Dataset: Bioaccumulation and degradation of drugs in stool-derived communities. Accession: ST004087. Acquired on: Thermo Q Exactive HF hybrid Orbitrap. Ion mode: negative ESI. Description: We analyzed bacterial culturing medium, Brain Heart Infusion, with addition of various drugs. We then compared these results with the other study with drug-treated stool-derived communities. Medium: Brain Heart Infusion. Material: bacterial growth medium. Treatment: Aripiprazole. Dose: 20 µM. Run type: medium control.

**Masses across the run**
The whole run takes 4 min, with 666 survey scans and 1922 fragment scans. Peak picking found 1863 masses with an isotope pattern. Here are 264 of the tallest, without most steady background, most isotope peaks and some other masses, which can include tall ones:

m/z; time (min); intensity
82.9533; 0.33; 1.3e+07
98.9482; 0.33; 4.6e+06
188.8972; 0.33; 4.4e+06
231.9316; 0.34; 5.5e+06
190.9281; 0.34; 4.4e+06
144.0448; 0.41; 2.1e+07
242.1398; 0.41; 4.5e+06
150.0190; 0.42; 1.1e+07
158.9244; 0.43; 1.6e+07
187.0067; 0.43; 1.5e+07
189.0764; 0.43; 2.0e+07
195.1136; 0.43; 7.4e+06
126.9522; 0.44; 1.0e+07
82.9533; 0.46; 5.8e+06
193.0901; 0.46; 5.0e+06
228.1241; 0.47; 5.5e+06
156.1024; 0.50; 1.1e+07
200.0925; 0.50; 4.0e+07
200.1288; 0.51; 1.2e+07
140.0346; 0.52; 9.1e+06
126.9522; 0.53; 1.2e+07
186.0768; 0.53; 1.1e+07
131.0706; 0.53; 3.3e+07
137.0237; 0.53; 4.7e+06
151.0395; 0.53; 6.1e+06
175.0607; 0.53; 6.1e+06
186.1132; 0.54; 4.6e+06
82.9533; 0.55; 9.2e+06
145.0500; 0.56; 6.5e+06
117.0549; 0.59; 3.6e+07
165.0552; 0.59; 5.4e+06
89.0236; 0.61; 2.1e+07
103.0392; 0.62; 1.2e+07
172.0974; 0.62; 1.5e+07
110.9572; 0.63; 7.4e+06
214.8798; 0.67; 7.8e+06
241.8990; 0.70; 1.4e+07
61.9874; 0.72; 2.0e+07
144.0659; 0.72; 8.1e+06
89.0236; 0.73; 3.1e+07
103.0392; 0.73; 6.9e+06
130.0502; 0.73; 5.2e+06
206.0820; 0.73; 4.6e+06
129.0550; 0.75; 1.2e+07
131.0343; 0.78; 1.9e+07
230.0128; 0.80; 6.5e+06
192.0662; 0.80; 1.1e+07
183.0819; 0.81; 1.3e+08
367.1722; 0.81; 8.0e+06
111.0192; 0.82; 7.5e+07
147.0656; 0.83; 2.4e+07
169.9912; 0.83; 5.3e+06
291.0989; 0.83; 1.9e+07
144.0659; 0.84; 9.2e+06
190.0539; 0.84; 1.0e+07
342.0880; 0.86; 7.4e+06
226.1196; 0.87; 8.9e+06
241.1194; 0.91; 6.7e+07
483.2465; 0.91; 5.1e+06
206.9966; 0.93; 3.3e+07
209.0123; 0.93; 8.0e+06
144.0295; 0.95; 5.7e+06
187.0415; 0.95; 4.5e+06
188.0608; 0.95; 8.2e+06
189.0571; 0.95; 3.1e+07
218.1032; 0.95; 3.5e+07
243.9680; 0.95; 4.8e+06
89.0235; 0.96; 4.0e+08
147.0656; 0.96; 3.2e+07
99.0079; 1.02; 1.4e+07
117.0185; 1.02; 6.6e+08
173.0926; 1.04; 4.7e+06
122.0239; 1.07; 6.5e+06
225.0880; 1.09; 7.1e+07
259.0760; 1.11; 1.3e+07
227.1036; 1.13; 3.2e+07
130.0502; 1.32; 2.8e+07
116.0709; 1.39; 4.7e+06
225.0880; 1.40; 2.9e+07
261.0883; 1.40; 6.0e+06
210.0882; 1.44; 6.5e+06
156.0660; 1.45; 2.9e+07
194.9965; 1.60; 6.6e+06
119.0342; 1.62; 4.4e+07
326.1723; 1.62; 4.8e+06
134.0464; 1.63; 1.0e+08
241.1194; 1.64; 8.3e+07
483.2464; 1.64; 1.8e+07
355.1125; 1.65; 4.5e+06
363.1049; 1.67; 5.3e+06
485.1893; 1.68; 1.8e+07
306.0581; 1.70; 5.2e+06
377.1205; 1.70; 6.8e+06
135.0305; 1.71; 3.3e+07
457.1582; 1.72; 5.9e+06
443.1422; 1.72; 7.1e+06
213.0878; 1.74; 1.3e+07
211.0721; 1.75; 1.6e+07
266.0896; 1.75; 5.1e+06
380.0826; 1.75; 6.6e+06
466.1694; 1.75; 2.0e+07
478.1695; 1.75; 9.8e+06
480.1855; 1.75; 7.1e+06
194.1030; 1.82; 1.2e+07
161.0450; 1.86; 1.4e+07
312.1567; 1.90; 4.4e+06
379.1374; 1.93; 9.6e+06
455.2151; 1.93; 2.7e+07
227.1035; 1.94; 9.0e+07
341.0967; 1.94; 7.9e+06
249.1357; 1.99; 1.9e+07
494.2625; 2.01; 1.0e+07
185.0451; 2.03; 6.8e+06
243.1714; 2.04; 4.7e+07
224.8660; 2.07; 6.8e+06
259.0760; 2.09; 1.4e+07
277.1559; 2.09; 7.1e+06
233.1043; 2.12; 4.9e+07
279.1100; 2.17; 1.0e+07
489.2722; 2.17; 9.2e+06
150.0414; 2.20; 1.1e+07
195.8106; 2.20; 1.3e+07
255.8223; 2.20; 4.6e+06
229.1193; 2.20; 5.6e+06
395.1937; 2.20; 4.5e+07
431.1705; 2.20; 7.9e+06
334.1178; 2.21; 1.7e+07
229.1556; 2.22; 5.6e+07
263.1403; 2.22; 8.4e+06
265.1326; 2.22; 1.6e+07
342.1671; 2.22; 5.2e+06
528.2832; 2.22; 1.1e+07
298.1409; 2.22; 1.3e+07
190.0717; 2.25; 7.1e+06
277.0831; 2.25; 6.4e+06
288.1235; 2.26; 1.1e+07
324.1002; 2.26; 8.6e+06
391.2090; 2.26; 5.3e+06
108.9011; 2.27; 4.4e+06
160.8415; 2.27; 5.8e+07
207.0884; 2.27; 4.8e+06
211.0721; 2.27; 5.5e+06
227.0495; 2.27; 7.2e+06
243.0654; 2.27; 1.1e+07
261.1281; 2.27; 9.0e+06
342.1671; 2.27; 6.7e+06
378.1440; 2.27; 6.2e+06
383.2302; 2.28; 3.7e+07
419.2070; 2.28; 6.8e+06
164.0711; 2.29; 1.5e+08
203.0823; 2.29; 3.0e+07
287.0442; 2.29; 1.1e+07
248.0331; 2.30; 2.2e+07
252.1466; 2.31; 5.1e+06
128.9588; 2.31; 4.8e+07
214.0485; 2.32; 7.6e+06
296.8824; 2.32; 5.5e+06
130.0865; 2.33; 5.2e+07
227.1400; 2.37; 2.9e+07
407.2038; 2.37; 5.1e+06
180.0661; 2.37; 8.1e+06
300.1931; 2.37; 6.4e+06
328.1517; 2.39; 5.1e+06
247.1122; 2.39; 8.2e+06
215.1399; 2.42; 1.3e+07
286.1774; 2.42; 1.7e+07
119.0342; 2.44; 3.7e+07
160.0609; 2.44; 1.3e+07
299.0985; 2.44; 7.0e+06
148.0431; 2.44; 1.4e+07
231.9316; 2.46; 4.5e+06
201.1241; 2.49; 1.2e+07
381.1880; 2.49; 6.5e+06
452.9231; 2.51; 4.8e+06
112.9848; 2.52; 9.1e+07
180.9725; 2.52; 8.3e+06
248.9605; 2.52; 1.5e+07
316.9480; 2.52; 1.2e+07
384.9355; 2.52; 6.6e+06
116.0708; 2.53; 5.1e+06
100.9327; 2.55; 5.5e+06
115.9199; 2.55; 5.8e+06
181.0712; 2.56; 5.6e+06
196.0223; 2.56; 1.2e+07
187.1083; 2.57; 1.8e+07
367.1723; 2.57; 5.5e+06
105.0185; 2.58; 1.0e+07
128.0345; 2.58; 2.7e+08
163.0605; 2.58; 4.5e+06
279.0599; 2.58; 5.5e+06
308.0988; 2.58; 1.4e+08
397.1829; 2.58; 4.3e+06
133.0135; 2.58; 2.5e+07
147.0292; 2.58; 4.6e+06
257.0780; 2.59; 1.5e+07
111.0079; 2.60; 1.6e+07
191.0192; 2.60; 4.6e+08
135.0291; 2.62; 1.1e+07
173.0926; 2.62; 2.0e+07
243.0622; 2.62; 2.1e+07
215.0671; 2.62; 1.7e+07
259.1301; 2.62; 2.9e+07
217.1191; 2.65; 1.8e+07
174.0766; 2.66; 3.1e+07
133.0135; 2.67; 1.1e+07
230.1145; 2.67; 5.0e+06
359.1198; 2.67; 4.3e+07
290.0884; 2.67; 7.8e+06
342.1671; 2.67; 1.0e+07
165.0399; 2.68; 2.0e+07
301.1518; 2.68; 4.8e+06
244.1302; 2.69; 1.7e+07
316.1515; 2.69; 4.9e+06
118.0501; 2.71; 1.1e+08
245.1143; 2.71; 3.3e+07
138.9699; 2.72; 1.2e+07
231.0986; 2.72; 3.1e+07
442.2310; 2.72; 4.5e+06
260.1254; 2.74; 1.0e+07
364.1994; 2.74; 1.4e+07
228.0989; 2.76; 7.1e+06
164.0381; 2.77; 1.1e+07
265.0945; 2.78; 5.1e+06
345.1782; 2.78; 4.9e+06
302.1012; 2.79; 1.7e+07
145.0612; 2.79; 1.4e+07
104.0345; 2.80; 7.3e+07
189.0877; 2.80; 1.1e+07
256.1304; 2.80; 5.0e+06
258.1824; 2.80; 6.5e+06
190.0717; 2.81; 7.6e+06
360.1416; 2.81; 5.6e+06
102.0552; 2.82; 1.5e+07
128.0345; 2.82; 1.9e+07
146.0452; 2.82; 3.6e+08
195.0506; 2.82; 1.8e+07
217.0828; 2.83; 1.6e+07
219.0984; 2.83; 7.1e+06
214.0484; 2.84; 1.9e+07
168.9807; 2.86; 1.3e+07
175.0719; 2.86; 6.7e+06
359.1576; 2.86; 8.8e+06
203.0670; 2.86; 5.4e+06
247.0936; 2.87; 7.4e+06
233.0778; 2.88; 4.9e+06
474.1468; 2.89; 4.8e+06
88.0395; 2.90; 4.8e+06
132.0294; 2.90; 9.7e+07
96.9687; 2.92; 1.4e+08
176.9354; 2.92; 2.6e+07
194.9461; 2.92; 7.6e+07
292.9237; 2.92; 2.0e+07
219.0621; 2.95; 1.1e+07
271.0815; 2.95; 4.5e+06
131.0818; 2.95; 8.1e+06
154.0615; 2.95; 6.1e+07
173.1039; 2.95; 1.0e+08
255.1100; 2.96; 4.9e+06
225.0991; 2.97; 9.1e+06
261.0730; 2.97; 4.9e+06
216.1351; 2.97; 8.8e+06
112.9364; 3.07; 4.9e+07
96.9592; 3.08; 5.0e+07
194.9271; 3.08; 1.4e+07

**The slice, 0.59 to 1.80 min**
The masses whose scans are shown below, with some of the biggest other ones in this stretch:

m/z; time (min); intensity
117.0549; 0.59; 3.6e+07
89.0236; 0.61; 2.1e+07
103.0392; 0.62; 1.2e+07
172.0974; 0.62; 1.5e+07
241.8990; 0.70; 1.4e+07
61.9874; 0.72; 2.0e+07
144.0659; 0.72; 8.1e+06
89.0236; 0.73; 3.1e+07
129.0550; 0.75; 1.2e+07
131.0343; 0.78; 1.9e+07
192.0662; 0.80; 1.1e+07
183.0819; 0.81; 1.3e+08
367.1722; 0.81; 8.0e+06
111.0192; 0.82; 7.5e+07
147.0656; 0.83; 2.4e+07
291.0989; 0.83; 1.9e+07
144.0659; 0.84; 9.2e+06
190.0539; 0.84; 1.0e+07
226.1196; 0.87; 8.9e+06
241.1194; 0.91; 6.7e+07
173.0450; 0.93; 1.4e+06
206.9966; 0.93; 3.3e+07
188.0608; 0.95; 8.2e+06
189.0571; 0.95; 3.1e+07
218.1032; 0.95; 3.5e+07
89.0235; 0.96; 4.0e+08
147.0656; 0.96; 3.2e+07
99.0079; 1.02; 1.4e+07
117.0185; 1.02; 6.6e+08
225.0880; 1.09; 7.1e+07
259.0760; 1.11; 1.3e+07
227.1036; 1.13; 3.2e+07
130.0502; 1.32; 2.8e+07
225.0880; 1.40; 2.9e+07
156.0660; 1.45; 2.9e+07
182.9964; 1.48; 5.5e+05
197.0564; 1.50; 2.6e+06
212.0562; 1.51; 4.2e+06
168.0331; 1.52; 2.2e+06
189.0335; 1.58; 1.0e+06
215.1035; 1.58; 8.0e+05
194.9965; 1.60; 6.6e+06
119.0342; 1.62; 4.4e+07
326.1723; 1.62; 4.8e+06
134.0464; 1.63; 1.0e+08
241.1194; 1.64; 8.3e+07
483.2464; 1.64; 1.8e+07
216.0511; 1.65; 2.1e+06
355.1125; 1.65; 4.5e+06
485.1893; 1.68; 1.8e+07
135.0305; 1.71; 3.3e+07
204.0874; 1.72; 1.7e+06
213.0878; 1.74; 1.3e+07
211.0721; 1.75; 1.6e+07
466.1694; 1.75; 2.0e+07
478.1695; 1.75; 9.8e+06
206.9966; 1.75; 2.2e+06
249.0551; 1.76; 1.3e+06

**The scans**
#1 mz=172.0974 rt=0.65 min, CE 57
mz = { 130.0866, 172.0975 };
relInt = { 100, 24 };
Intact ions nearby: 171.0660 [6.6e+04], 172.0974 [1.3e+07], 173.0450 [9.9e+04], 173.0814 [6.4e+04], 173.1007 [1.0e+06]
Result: C8H14NO3-; most likely C8H15NO3 as [M-H]-. No structure assigned. Likely class: Carboxylic acids and derivatives.
Structure candidates for C8H15NO3 [M-H]-, most likely first:
  18% N-acetyl-l-leucine, CC(=O)NC(CC(C)C)C(=O)O
  8% N-Acetyl-allo-isoleucine, CCC(C)C(NC(C)=O)C(=O)O
  6% 6-Acetamidohexanoic acid, CC(=O)NCCCCCC(=O)O
  68% not listed
Annotated peaks:
  172.0975 precursor
  130.0866 C6H12NO2- loss of C2H2O

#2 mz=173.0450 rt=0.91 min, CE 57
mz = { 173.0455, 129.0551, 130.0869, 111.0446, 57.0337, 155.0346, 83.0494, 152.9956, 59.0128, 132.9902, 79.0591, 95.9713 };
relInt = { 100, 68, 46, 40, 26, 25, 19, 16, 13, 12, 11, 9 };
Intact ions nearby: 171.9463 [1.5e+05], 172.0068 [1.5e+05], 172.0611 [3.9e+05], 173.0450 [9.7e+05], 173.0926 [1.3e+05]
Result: Ion formula C7H9O5-; adduct and structure open.
Annotated peaks:
  173.0455 precursor
  155.0346 C7H7O4- loss of H2O
  129.0551 C6H9O3- loss of CO2
  111.0446 C6H7O2- loss of CH2O3
  83.0494 C5H7O- loss of C2H2O4
  59.0128 C2H3O2- loss of C5H6O3
  57.0337 C3H5O- loss of C4H4O4

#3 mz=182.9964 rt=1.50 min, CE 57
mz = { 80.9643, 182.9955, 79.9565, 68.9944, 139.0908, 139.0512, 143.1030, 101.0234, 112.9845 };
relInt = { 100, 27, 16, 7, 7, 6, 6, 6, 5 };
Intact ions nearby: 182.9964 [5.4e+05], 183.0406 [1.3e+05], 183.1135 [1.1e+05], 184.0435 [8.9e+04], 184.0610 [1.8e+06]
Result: C4H7O6S-; most likely C4H8O6S as [M-H]-. No structure assigned.
Structure candidates for C4H8O6S [M-H]-, most likely first:
  17% 2-hydroxy-4-sulfobutanoic acid, O=C(O)C(O)CCS(=O)(=O)O
  83% not listed
Annotated peaks:
  182.9955 precursor
  101.0234 C4H5O3- loss of H2O3S
  80.9643 HO3S- loss of C4H6O3

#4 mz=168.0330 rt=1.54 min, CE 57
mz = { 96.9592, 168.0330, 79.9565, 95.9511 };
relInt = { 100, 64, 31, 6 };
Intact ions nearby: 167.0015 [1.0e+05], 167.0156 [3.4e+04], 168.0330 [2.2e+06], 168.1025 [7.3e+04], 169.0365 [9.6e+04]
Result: C4H10NO4S-; most likely C4H11NO4S as [M-H]-. No structure assigned. Likely class: Organic sulfuric acids and derivatives.
Structure candidates for C4H11NO4S [M-H]-, most likely first:
  18% [2-(dimethylamino)ethoxy]sulfonic acid, CN(C)CCOS(=O)(=O)O
  7% 2-(ethylamino)ethyl hydrogen sulfate, CCNCCOS(=O)(=O)O
  3% (2-amino-2-methylpropyl) hydrogen sulfate, CC(C)(N)COS(=O)(=O)O
  72% not listed
Annotated peaks:
  168.0330 precursor
  96.9592 HO4S- loss of C4H9N

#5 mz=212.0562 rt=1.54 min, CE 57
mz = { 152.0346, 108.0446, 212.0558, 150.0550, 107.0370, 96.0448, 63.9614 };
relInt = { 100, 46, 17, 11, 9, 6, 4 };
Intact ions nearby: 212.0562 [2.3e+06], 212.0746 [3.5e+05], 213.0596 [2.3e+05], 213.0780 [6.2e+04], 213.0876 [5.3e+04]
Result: Ion formula C9H10NO5-; adduct and structure open.
Annotated peaks:
  212.0558 precursor
  152.0346 C7H6NO3- loss of C2H4O2
  150.0550 C8H8NO2- loss of CH2O3
  108.0446 C6H6NO- loss of C3H4O4
  96.0448 C5H6NO- loss of C4H4O4

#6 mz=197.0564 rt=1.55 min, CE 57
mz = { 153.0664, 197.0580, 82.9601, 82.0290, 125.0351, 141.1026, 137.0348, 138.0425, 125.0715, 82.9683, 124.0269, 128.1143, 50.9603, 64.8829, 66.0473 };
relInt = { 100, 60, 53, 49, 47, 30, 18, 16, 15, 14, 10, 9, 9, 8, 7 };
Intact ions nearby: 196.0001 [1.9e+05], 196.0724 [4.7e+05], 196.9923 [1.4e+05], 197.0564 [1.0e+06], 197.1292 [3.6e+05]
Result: Ion formula C8H9N2O4-; adduct and structure open.
Annotated peaks:
  153.0664 C7H9N2O2- loss of CO2
  137.0348 C6H5N2O2- loss of C2H4O2
  125.0715 C6H9N2O- loss of C2O3
  125.0351 C5H5N2O2- loss of C3H4O2
  82.0290 C4H4NO- loss of C4H5NO3

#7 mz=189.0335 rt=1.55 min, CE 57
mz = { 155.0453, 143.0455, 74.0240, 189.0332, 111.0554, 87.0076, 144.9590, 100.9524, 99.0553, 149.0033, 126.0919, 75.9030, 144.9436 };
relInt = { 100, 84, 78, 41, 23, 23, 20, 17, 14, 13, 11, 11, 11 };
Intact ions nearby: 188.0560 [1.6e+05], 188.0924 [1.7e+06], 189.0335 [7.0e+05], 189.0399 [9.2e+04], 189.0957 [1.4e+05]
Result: C6H9N2O3S-; most likely C6H10N2O3S as [M-H]-. No structure assigned. Likely class: Carboxylic acids and derivatives.
Structure candidates for C6H10N2O3S [M-H]-, most likely first:
  23% 2-[[(4R)-1,3-thiazolidine-4-carbonyl]amino]acetic acid, O=C(O)CNC(=O)C1CSCN1 (in silico)
  77% not listed
Annotated peaks:
  189.0332 precursor
  155.0453 C6H7N2O3- loss of H2S
  143.0455 C5H7N2O3- loss of CH2S
  111.0554 C5H7N2O- loss of CH2O2S
  99.0553 C4H7N2O- loss of C2H2O2S
  87.0076 C3H3O3- loss of C3H6N2S
  74.0240 C2H4NO2- loss of C4H5NOS

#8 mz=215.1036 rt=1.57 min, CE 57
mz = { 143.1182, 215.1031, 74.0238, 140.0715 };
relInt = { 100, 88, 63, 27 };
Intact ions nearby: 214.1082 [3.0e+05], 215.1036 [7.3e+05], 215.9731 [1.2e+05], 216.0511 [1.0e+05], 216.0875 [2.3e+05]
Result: Ion formula C9H15N2O4-; adduct and structure open. Likely class: Carboxylic acids and derivatives.
Annotated peaks:
  215.1031 precursor
  143.1182 C7H15N2O- loss of C2O3
  140.0715 C7H10NO2- loss of C2H5NO2
  74.0238 C2H4NO2- loss of C7H11NO2

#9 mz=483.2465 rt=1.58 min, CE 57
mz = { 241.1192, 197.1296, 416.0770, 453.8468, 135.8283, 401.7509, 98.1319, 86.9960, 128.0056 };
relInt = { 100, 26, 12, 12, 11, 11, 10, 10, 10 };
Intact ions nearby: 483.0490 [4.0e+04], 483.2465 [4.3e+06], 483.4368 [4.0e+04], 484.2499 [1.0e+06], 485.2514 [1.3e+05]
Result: Ion formula C22H35N4O8-; adduct and structure open. Likely class: Carboxylic acids and derivatives. This ion alone may not settle the call.
Annotated peaks:
  241.1192 C11H17N2O4-
  197.1296 C10H17N2O2-

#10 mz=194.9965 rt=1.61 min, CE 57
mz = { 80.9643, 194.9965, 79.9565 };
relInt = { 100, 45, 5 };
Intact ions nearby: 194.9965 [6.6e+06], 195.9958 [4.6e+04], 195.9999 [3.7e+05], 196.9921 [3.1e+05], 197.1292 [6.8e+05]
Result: C5H7O6S-; most likely C5H8O6S as [M-H]-. No structure assigned.
Structure candidates for C5H8O6S [M-H]-, most likely first:
  7% O=C(O)C(=O)CCCS(=O)(=O)O (in silico)
  5% 2-oxo-4-sulfopentanoic acid, CC(CC(=O)C(=O)O)S(=O)(=O)O
  3% COC(=O)C(=O)CCS(=O)(=O)O (in silico)
  85% not listed
Annotated peaks:
  194.9965 precursor
  80.9643 HO3S- loss of C5H6O3

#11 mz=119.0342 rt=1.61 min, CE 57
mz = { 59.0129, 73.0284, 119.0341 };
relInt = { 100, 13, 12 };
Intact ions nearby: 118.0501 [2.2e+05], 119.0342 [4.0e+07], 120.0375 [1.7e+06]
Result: Ion formula C4H7O4-; adduct and structure open.
Annotated peaks:
  119.0341 precursor
  73.0284 C3H5O2- loss of CH2O2
  59.0129 C2H3O2- loss of C2H4O2

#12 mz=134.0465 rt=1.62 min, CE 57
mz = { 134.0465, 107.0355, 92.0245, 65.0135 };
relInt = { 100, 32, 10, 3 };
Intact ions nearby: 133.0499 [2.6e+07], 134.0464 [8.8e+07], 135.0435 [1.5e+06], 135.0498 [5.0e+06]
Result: [M-H]- of Adenine (C5H5N5); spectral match. Nc1nc[nH]c2ncnc1-2. (Organoheterocyclic compounds / Imidazopyrimidines).
Annotated peaks:
  134.0465 precursor
  107.0355 C4H3N4- loss of HCN
  92.0245 C4H2N3- loss of CH2N2
  65.0135 C3HN2- loss of C2H3N3

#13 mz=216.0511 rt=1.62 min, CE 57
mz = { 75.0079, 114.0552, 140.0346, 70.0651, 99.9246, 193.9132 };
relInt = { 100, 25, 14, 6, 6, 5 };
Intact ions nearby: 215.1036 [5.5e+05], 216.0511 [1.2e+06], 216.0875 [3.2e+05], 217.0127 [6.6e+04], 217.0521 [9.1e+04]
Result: C8H10NO6-; most likely C8H11NO6 as [M-H]-. No structure assigned. Likely class: Carboxylic acids and derivatives.
Structure candidates for C8H11NO6 [M-H]-, most likely first:
  15% O=C(O)COC(=O)N1CCCC1C(=O)O (in silico)
  85% not listed
Annotated peaks:
  140.0346 C6H6NO3- loss of C2H4O3
  114.0552 C5H8NO2- loss of C3H2O4
  75.0079 C2H3O3- loss of C6H7NO3
  70.0651 C4H8N- loss of C4H2O6

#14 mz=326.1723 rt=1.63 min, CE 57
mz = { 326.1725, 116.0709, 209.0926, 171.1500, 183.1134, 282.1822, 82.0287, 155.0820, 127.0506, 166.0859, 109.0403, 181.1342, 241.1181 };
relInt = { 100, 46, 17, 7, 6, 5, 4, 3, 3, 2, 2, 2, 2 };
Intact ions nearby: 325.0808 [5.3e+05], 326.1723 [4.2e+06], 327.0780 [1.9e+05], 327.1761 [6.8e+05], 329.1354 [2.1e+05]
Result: Ion formula C15H24N3O5-; adduct and structure open.
Annotated peaks:
  326.1725 precursor
  282.1822 C14H24N3O3- loss of CO2
  241.1181 C11H17N2O4- loss of C4H7NO
  209.0926 C10H13N2O3- loss of C5H11NO2
  183.1134 C9H15N2O2- loss of C6H9NO3
  181.1342 C10H17N2O- loss of C5H7NO4
  171.1500 C9H19N2O- loss of C6H5NO4
  166.0859 C9H12NO2- loss of C6H12N2O3
  155.0820 C7H11N2O2- loss of C8H13NO3
  127.0506 C5H7N2O2- loss of C10H17NO3
  116.0709 C5H10NO2-
  109.0403 C5H5N2O-
  82.0287 C4H4NO-

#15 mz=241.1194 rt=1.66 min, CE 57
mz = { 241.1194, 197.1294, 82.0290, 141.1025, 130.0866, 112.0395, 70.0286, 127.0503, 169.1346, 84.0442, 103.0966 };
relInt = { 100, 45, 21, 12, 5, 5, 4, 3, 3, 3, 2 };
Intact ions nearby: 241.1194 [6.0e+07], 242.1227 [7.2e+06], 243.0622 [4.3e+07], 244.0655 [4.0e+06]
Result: C11H17N2O4-; most likely C11H18N2O4 as [M-H]-. No structure assigned. Likely class: Carboxylic acids and derivatives.
Structure candidates for C11H18N2O4 [M-H]-, most likely first:
  41% Pyroglutamylleucine, CC(C)CC(NC(=O)C1CCC(=O)N1)C(=O)O
  28% PyroglutamylIsoleucine, CCC(C)C(NC(=O)C1CCC(=O)N1)C(=O)O
  5% 2-[(5-oxopyrrolidine-2-carbonyl)amino]hexanoic acid, CCCCC(NC(=O)C1CCC(=O)N1)C(=O)O
  26% not listed
Annotated peaks:
  241.1194 precursor
  197.1294 C10H17N2O2- loss of CO2
  169.1346 C9H17N2O- loss of C2O3
  141.1025 C7H13N2O- loss of C4H4O3
  130.0866 C6H12NO2- loss of C5H5NO2
  127.0503 C5H7N2O2- loss of C6H10O2
  112.0395 C5H6NO2- loss of C6H11NO2
  84.0442 C4H6NO- loss of C7H11NO3
  82.0290 C4H4NO- loss of C7H13NO3
  70.0286 C3H4NO- loss of C8H13NO3

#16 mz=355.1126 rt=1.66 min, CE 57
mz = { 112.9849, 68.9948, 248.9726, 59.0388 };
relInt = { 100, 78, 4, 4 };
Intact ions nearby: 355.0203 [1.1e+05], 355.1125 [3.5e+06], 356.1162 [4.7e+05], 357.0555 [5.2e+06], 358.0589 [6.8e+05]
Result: Elutes with scan 15, and together they fit one molecule, C11H18N2O4, as [M-H]- there and [M+CF3COO]- here. So this ion is probably C13H18F3N2O6-.
Annotated peaks:
  112.9849 C2F3O2-
  68.9948 CF3-

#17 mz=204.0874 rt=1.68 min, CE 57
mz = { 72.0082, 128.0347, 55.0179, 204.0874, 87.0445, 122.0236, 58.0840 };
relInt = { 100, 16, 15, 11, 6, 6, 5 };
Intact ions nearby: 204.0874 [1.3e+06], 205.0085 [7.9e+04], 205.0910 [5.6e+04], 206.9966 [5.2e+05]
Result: Ion formula C8H14NO5-; adduct and structure open. Likely class: Carboxylic acids and derivatives.
Annotated peaks:
  204.0874 precursor
  128.0347 C5H6NO3- loss of C3H8O2
  122.0236 C6H4NO2-
  87.0445 C4H7O2- loss of C4H7NO3
  72.0082 C2H2NO2- loss of C6H12O3
  55.0179 C3H3O- loss of C5H11NO4

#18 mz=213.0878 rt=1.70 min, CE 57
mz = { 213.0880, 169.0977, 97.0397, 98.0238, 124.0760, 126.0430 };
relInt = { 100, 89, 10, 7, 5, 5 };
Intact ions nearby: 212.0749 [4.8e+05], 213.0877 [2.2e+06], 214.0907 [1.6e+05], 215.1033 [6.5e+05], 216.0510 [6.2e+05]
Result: Ion formula C9H13N2O4-; adduct and structure open.
Annotated peaks:
  213.0880 precursor
  169.0977 C8H13N2O2- loss of CO2
  124.0760 C7H10NO- loss of C2H3NO3
  98.0238 C4H4NO2- loss of C5H9NO2
  97.0397 C4H5N2O- loss of C5H8O3

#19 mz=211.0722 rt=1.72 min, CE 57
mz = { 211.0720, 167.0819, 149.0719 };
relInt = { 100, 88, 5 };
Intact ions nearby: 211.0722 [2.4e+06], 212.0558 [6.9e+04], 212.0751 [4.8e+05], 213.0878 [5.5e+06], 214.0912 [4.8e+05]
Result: Ion formula C9H11N2O4-; adduct and structure open.
Annotated peaks:
  211.0720 precursor
  167.0819 C8H11N2O2- loss of CO2
  149.0719 C8H9N2O- loss of CH2O3

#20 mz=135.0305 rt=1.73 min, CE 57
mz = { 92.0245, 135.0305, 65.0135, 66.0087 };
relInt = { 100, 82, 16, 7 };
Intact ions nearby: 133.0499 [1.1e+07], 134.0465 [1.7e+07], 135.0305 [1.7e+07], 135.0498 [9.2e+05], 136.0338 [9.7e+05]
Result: C5H3N4O-; most likely C5H4N4O as [M-H]-. No structure assigned. Likely class: Imidazopyrimidines.
Structure candidates for C5H4N4O [M-H]-, most likely first:
  26% Hypoxanthine, Oc1ncnc2nc[nH]c12
  16% Allopurinol, Oc1ncnc2n[nH]cc12
  5% 2-Hydroxypurine, O=c1ncc2[nH]cnc2[nH]1
  53% not listed
Annotated peaks:
  135.0305 precursor
  92.0245 C4H2N3- loss of HNCO
  65.0135 C3HN2- loss of C2H2N2O

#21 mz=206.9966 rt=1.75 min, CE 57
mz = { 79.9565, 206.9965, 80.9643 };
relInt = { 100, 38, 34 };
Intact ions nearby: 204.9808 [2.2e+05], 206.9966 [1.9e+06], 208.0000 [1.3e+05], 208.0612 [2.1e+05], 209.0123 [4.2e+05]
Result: C6H7O6S-; most likely C6H8O6S as [M-H]-. No structure assigned.
Structure candidates for C6H8O6S [M-H]-, most likely first:
  34% furaneol sulfate, CC1=C(OS(=O)(=O)O)C(=O)C(C)O1
  5% 4.5-Dimethyl-3-hydroxy-2,5-dihydrofuran-2-one sulfate, CC1=C(OS(=O)(=O)O)C(=O)OC1C
  61% not listed
Annotated peaks:
  206.9965 precursor
  80.9643 HO3S- loss of C6H6O3

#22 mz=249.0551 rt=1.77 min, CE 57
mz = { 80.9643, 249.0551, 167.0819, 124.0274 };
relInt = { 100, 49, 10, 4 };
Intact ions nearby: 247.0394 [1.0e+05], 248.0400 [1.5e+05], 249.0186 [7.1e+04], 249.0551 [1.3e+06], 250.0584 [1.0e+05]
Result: C8H13N2O5S-; most likely C8H14N2O5S as [M-H]-. No structure assigned. Likely class: Carboxylic acids and derivatives.
Structure candidates for C8H14N2O5S [M-H]-, most likely first:
  16% CC(C)C1NC(=O)C(CS(=O)(=O)O)NC1=O (in silico)
  84% not listed
Annotated peaks:
  249.0551 precursor
  167.0819 C8H11N2O2- loss of H2O3S
  80.9643 HO3S- loss of C8H12N2O2

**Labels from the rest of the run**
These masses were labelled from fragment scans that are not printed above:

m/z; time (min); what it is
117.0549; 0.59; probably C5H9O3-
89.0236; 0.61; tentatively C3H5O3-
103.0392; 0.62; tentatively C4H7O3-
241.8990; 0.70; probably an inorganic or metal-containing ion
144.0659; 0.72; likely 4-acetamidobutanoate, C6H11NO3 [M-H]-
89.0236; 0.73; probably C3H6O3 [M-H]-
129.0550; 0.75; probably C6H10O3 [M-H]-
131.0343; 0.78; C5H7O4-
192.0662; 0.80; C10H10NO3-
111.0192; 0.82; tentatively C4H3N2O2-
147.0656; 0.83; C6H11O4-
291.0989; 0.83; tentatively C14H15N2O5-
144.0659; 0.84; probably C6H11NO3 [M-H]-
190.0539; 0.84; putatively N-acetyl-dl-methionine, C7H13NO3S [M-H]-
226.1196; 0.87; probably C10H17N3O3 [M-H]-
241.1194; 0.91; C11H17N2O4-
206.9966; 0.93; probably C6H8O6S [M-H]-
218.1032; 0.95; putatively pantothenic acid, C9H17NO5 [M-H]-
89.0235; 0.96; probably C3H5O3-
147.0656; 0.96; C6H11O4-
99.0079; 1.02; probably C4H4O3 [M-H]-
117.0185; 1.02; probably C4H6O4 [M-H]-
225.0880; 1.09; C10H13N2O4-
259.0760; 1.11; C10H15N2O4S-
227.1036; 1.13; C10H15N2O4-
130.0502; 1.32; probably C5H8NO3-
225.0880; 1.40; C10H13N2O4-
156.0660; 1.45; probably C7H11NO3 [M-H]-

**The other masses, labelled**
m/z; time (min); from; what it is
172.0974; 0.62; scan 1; probably C8H15NO3 [M-H]-
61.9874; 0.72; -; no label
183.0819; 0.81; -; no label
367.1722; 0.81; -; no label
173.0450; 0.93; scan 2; C7H9O5-
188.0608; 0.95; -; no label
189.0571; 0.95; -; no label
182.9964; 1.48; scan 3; probably C4H8O6S [M-H]-
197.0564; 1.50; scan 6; C8H9N2O4-
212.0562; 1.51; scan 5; C9H10NO5-
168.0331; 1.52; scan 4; probably C4H11NO4S [M-H]-
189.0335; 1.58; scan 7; probably C6H10N2O3S [M-H]-
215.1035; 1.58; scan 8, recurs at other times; C9H15N2O4- (perhaps background, or a peak's tail)
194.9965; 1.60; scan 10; probably C5H8O6S [M-H]-
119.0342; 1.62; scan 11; C4H7O4-
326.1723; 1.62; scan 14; C15H24N3O5-
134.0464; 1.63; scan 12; putatively Adenine, C5H5N5 [M-H]-
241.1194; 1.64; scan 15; probably C11H18N2O4 [M-H]-
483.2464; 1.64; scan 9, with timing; probably [2M-H]- of the molecule that gives 241.1194 (C11H18N2O4)
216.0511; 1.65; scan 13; probably C8H11NO6 [M-H]-
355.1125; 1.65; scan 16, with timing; probably [M+CF3COO]- of the molecule that gives 241.1194 (C11H18N2O4)
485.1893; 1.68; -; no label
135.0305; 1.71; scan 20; probably C5H4N4O [M-H]-
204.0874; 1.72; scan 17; C8H14NO5-
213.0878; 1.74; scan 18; C9H13N2O4-
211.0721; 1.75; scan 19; C9H11N2O4-
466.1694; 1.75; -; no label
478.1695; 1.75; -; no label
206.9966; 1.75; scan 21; probably C6H8O6S [M-H]-
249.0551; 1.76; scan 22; probably C8H14N2O5S [M-H]-

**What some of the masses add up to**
- At 1.64 min, 3 masses probably come from one molecule, C11H18N2O4: 241.1194 [M-H]-, 355.1125 [M+CF3COO]- and 483.2464 [2M-H]-.